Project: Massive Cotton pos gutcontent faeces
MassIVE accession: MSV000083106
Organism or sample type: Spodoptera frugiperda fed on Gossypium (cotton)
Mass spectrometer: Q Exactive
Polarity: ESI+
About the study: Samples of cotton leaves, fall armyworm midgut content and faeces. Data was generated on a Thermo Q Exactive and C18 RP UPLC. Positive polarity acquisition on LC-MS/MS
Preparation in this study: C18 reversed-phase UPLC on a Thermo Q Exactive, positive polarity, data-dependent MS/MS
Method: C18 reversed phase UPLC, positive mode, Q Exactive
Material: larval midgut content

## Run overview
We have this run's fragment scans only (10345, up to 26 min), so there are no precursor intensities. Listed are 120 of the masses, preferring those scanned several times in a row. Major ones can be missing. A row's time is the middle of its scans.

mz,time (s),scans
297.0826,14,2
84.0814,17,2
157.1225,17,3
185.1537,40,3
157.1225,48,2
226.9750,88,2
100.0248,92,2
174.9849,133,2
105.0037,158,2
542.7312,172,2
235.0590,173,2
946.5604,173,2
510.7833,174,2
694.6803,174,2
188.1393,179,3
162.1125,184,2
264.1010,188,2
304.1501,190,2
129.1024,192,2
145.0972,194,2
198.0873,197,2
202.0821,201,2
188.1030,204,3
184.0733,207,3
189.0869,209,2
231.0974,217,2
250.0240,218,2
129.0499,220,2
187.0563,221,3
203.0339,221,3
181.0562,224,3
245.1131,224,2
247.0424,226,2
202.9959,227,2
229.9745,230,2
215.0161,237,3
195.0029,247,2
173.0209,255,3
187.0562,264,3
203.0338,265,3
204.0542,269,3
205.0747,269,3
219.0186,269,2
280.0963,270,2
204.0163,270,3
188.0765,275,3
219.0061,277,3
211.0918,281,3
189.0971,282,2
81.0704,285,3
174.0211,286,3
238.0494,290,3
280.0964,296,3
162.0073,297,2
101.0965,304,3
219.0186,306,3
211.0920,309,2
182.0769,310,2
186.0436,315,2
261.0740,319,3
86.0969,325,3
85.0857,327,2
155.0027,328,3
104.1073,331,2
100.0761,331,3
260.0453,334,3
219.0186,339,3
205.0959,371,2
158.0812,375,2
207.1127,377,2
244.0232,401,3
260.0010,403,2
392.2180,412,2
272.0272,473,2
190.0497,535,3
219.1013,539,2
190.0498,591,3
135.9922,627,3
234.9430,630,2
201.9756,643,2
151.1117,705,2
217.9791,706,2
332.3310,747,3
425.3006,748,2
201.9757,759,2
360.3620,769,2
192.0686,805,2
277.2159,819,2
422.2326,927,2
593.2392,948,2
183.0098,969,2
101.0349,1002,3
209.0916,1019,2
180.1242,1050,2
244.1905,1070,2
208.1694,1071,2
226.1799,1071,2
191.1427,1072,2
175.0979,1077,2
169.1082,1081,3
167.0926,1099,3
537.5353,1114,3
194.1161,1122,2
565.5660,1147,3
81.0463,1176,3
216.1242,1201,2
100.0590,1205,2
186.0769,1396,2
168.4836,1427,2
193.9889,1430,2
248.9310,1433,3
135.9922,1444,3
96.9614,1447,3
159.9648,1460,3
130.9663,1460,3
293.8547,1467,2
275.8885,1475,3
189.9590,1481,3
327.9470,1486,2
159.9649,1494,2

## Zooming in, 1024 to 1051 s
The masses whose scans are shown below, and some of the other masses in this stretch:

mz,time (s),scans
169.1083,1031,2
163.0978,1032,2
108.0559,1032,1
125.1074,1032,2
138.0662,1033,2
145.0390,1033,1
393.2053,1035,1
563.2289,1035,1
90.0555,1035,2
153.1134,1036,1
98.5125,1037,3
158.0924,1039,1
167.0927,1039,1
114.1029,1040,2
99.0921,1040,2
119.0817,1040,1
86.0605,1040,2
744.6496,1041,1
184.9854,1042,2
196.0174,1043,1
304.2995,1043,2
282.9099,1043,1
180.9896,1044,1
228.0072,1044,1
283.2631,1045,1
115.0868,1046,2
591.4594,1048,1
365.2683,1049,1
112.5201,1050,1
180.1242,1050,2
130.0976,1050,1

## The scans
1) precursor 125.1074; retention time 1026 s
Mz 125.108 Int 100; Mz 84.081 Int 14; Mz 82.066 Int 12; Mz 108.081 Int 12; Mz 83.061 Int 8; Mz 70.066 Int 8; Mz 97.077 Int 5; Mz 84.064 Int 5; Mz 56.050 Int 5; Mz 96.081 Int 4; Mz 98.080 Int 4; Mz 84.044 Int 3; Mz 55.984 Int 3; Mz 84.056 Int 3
Ion formula C7H13N2+; adduct and structure open. Confidence 0.98.
Peaks: 56.050: C3H6N+ (C4H7N lost) | 70.066: C4H8N+ (C3H5N lost) | 82.066: C5H8N+ (C2H5N lost) | 83.061: C4H7N2+ (C3H6 lost) | 84.081: C5H10N+ (C2H3N lost) | 96.081: C6H10N+ (CH3N lost) | 97.077: C5H9N2+ (C2H4 lost) | 108.081: C7H10N+ (NH3 lost) | 125.108: precursor

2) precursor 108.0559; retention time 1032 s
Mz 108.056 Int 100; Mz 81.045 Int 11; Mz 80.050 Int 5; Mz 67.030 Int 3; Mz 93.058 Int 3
C5H6N3+; most likely C5H5N3 as [M+H]+. No structure assigned. Confidence 0.85.
Peaks: 67.030: C3H3N2+ (C2H3N lost) | 81.045: C4H5N2+ (HCN lost) | 108.056: precursor

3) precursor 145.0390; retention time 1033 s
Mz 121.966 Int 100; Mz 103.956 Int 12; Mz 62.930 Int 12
Likely inorganic or metal-containing ion. Confidence 0.80.

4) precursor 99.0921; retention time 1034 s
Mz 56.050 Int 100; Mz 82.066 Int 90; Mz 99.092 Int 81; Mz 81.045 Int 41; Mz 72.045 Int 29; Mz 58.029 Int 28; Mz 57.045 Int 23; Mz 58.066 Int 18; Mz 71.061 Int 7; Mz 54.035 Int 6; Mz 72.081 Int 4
Ion formula C5H11N2+; adduct and structure open. Confidence 0.99.
Peaks: 54.035: C3H4N+ (C2H7N lost) | 56.050: C3H6N+ (C2H5N lost) | 57.045: C2H5N2+ (C3H6 lost) | 58.066: C3H8N+ (C2H3N lost) | 71.061: C3H7N2+ (C2H4 lost) | 72.081: C4H10N+ (HCN lost) | 82.066: C5H8N+ (NH3 lost) | 99.092: precursor

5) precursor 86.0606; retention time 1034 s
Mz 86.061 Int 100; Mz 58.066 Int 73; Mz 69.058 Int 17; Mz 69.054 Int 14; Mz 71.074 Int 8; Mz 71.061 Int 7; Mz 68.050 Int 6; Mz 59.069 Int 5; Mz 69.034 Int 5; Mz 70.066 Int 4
C4H8NO+; most likely C4H7NO as [M+H]+. No structure assigned. Confidence 0.80.
Peaks: 58.066: C3H8N+ (CO lost) | 68.050: C4H6N+ (H2O lost) | 69.034: C4H5O+ (NH3 lost) | 86.061: precursor

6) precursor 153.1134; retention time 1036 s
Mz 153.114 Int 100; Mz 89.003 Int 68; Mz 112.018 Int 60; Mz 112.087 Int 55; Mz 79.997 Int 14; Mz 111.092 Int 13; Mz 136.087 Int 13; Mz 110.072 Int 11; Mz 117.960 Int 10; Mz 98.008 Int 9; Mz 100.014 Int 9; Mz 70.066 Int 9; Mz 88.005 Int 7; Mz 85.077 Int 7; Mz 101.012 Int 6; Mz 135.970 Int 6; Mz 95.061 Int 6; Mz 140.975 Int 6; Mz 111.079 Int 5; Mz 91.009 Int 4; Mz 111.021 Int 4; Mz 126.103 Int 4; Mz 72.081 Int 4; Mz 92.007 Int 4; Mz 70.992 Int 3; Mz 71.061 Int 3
Ion formula C7H13N4+; adduct and structure open.

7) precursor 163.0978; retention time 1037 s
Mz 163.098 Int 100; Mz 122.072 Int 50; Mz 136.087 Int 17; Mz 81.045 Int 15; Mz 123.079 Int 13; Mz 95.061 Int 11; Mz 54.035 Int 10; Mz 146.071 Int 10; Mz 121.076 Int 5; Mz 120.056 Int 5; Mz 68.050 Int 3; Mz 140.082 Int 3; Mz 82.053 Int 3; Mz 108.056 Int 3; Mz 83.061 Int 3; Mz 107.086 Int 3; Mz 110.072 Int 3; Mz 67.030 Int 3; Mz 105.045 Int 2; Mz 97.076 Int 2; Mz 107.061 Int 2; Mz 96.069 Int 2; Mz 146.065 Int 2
Ion formula C8H11N4+; adduct and structure open. Confidence 1.00.
Peaks: 54.035: C3H4N+ | 67.030: C3H3N2+ (C5H8N2 lost) | 68.050: C4H6N+ (C4H5N3 lost) | 81.045: C4H5N2+ (C4H6N2 lost) | 83.061: C4H7N2+ (C4H4N2 lost) | 95.061: C5H7N2+ (C3H4N2 lost) | 97.076: C5H9N2+ (C3H2N2 lost) | 105.045: C6H5N2+ (C2H6N2 lost) | 107.061: C6H7N2+ (C2H4N2 lost) | 108.056: C5H6N3+ (C3H5N lost) | 110.072: C5H8N3+ (C3H3N lost) | 120.056: C6H6N3+ (C2H5N lost) | 121.076: C7H9N2+ (CH2N2 lost) | 122.072: C6H8N3+ (C2H3N lost) | 123.079: C6H9N3+• | 136.087: C7H10N3+ (HCN lost) | 146.071: C8H8N3+ (NH3 lost) | 163.098: precursor

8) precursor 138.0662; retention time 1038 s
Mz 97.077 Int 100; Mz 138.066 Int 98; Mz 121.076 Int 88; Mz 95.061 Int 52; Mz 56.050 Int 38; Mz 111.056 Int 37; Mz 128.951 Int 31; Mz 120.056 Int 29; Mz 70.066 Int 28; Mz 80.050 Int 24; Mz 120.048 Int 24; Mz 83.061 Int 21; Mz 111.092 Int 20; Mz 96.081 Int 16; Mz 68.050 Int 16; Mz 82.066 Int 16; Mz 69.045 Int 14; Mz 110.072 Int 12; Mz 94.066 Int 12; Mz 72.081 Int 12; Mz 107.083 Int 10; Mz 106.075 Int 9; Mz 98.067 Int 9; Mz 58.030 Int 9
Ion formula C6H8N3O+; adduct and structure open.

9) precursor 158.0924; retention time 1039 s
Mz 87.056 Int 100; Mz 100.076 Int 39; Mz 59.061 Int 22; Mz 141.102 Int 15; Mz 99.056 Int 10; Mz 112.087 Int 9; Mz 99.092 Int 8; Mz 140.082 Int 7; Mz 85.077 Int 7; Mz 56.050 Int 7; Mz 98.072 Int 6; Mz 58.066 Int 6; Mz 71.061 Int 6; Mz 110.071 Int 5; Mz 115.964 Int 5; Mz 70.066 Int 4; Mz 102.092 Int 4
Ion formula C6H12N3O2+; adduct and structure open. Confidence 0.99.
Peaks: 56.050: C3H6N+ | 58.066: C3H8N+ | 59.061: C2H7N2+ (C4H5NO2 lost) | 70.066: C4H8N+ (C2H4N2O2 lost) | 71.061: C3H7N2+ (C3H5NO2 lost) | 85.077: C4H9N2+ (C2H3NO2 lost) | 87.056: C3H7N2O+ (C3H5NO lost) | 98.072: C4H8N3+ (C2H4O2 lost) | 99.056: C4H7N2O+ (C2H5NO lost) | 99.092: C5H11N2+ (CHNO2 lost) | 100.076: C5H10NO+ (CH2N2O lost) | 102.092: C5H12NO+ (CN2O lost) | 110.071: C5H8N3+ (CH4O2 lost) | 112.087: C5H10N3+ (CH2O2 lost) | 140.082: C6H10N3O+ (H2O lost)

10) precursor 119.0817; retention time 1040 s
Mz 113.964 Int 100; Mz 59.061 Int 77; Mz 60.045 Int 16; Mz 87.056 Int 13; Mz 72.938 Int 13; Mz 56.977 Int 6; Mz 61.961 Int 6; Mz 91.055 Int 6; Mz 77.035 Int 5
Ion formula probably C4H11N2O2+. A better scan would help confirm this.

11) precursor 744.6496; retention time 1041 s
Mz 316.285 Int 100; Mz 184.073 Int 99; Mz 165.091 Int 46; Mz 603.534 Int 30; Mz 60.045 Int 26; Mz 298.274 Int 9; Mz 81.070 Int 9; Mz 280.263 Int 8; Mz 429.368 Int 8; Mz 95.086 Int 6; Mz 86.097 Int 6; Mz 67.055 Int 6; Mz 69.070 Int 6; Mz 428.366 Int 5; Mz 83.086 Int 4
By mass alone: 95.086 C7H11+, 86.097 C5H12N+, 81.070 C6H9+, 69.070 C5H9+, 67.055 C5H7+, 60.045 C2H6NO+. No formula scored well. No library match.

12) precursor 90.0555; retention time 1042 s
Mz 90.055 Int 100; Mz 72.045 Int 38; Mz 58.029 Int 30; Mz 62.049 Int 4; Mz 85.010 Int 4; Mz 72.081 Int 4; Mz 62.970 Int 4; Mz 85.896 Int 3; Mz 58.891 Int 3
Neutral losses: H2O to 72.045, CH4O to 58.029. By mass alone: 72.045 C3H6NO+, 58.029 C2H4NO+. No formula scored well. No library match.

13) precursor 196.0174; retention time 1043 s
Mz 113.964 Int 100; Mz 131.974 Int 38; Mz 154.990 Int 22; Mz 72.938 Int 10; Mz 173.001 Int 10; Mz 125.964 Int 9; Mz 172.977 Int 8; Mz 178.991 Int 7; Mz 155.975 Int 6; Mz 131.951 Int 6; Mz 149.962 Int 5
Likely inorganic or metal-containing ion. Confidence 0.80.

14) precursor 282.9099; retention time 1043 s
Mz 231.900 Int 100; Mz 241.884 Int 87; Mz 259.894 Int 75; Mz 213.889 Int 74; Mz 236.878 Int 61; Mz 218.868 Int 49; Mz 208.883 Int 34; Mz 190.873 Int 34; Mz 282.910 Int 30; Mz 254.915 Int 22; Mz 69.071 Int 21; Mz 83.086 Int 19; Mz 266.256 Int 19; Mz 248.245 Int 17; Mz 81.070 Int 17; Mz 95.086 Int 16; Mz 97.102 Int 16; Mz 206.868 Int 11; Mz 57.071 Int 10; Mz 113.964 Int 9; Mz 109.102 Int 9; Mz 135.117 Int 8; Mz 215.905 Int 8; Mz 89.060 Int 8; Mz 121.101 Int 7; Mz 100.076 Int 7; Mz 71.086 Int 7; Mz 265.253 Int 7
Likely inorganic or metal-containing ion. Confidence 0.80.

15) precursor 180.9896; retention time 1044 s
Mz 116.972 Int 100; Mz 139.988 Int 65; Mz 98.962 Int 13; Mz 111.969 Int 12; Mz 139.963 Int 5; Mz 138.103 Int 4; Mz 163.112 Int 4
Likely inorganic or metal-containing ion. A better scan would help confirm this. Confidence 0.78.

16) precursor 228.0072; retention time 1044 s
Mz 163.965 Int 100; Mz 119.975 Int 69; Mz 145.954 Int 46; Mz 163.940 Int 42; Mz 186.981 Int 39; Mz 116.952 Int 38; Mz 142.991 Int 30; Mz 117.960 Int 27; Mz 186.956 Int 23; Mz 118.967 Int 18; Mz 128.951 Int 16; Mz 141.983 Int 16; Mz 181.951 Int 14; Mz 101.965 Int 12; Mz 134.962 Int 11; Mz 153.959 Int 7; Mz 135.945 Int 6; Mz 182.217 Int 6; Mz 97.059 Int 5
Likely inorganic or metal-containing ion. Confidence 0.80.

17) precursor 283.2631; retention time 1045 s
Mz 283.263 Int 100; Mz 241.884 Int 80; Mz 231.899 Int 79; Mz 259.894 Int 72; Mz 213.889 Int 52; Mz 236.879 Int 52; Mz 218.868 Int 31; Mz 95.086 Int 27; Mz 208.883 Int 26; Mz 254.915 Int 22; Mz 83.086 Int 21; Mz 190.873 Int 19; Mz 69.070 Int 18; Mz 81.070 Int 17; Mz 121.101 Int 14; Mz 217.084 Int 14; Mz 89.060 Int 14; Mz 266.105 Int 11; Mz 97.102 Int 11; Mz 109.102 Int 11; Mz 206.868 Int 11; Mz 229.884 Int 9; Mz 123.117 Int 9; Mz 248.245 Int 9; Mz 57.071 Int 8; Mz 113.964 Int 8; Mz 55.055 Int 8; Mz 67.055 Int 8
Ion formula probably C18H35O2+. Some main peaks are unassigned, so the spectrum may be mixed.

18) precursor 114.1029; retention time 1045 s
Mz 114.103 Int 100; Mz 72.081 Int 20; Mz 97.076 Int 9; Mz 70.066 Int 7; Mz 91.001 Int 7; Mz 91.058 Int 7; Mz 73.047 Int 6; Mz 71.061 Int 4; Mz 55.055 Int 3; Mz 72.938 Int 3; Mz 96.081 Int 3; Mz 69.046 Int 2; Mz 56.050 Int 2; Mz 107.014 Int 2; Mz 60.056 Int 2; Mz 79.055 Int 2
Ion formula C5H12N3+; adduct and structure open. Confidence 1.00.
Ranked candidates for C5H11N3 [M+H]+: pyrrolidine-1-carboximidamide, N=C(N)N1CCCC1 (0.08) | 4,5-dimethyl-4,5-dihydro-1H-imidazol-2-amine, CC1N=C(N)NC1C (0.03) | 4,5,6,7-tetrahydro-1H-1,3-diazepin-2-amine, NC1=NCCCCN1 (0.03) | none of these (0.86)
Peaks: 55.055: C4H7+ (CH5N3 lost) | 56.050: C3H6N+ (C2H6N2 lost) | 69.046: C3H5N2+ (C2H7N lost) | 70.066: C4H8N+ (CH4N2 lost) | 71.061: C3H7N2+ (C2H5N lost) | 72.081: C4H10N+ (CH2N2 lost) | 97.076: C5H9N2+ (NH3 lost) | 114.103: precursor

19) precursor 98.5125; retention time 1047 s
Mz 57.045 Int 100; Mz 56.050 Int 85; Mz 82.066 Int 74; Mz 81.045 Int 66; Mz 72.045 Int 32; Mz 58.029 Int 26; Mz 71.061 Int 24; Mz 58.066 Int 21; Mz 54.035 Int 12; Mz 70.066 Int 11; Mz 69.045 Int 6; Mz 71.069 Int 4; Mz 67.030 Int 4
No formula scored well. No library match.

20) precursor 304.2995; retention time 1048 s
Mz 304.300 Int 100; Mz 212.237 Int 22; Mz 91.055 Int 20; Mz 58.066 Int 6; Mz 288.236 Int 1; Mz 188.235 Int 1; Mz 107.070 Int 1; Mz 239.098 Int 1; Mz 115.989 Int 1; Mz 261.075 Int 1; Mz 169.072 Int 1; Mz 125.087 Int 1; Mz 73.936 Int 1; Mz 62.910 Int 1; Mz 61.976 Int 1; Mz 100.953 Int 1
Tentatively Benzododecinium, CCCCCCCCCCCC[N+](C)(C)Cc1ccccc1 or a related isomer (C21H38N, [M]+). This spectrum alone may not be enough to confirm it. Confidence 0.56.
Peaks: 58.066: C3H8N+ | 91.055: C7H7+ | 212.237: C14H30N+ (C7H8 lost) | 304.300: precursor

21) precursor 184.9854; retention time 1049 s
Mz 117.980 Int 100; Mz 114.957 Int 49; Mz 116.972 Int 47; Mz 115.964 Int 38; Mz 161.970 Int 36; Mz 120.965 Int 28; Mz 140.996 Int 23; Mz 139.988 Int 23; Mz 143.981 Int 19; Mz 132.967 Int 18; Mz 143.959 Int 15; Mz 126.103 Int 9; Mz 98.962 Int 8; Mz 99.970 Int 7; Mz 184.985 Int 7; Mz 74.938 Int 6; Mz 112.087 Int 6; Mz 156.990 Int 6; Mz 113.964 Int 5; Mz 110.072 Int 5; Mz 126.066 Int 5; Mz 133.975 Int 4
Likely inorganic or metal-containing ion. Confidence 0.80.

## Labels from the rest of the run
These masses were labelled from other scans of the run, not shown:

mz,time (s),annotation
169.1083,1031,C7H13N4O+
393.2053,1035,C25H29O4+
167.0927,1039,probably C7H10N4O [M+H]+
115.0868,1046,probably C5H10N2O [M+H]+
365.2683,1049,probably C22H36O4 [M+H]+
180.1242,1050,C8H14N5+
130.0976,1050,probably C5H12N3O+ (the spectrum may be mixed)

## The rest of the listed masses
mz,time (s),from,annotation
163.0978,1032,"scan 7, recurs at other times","C8H11N4+ (perhaps background, or a peak's tail)"
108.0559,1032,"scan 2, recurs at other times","probably C5H5N3 [M+H]+ (perhaps background, or a peak's tail)"
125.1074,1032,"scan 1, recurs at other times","C7H13N2+ (perhaps background, or a peak's tail)"
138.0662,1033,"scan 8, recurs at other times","probably C6H8N3O+ (perhaps background, or a peak's tail)"
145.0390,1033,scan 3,probably an inorganic or metal-containing ion
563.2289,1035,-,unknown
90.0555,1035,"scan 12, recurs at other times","unknown (perhaps background, or a peak's tail)"
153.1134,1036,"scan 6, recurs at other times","probably C7H13N4+ (perhaps background, or a peak's tail)"
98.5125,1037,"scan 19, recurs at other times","unknown (perhaps background, or a peak's tail)"
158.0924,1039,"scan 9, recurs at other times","C6H12N3O2+ (perhaps background, or a peak's tail)"
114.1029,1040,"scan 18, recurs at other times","C5H12N3+ (perhaps background, or a peak's tail)"
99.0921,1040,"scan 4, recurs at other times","C5H11N2+ (perhaps background, or a peak's tail)"
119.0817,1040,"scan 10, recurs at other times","tentatively C4H11N2O2+ (perhaps background, or a peak's tail)"
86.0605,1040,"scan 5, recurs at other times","probably C4H7NO [M+H]+ (perhaps background, or a peak's tail)"
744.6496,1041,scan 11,unknown
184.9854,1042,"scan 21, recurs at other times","probably an inorganic or metal-containing ion (perhaps background, or a peak's tail)"
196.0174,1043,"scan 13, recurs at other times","probably an inorganic or metal-containing ion (perhaps background, or a peak's tail)"
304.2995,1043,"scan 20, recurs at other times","tentatively Benzododecinium or an isomer, C21H38N [M]+, usually a lab contaminant (perhaps background, or a peak's tail)"
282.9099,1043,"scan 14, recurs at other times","probably an inorganic or metal-containing ion (perhaps background, or a peak's tail)"
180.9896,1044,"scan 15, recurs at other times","probably an inorganic or metal-containing ion (perhaps background, or a peak's tail)"
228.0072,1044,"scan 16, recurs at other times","probably an inorganic or metal-containing ion (perhaps background, or a peak's tail)"
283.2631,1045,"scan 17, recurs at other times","tentatively C18H35O2+ (the spectrum may be mixed) (perhaps background, or a peak's tail)"
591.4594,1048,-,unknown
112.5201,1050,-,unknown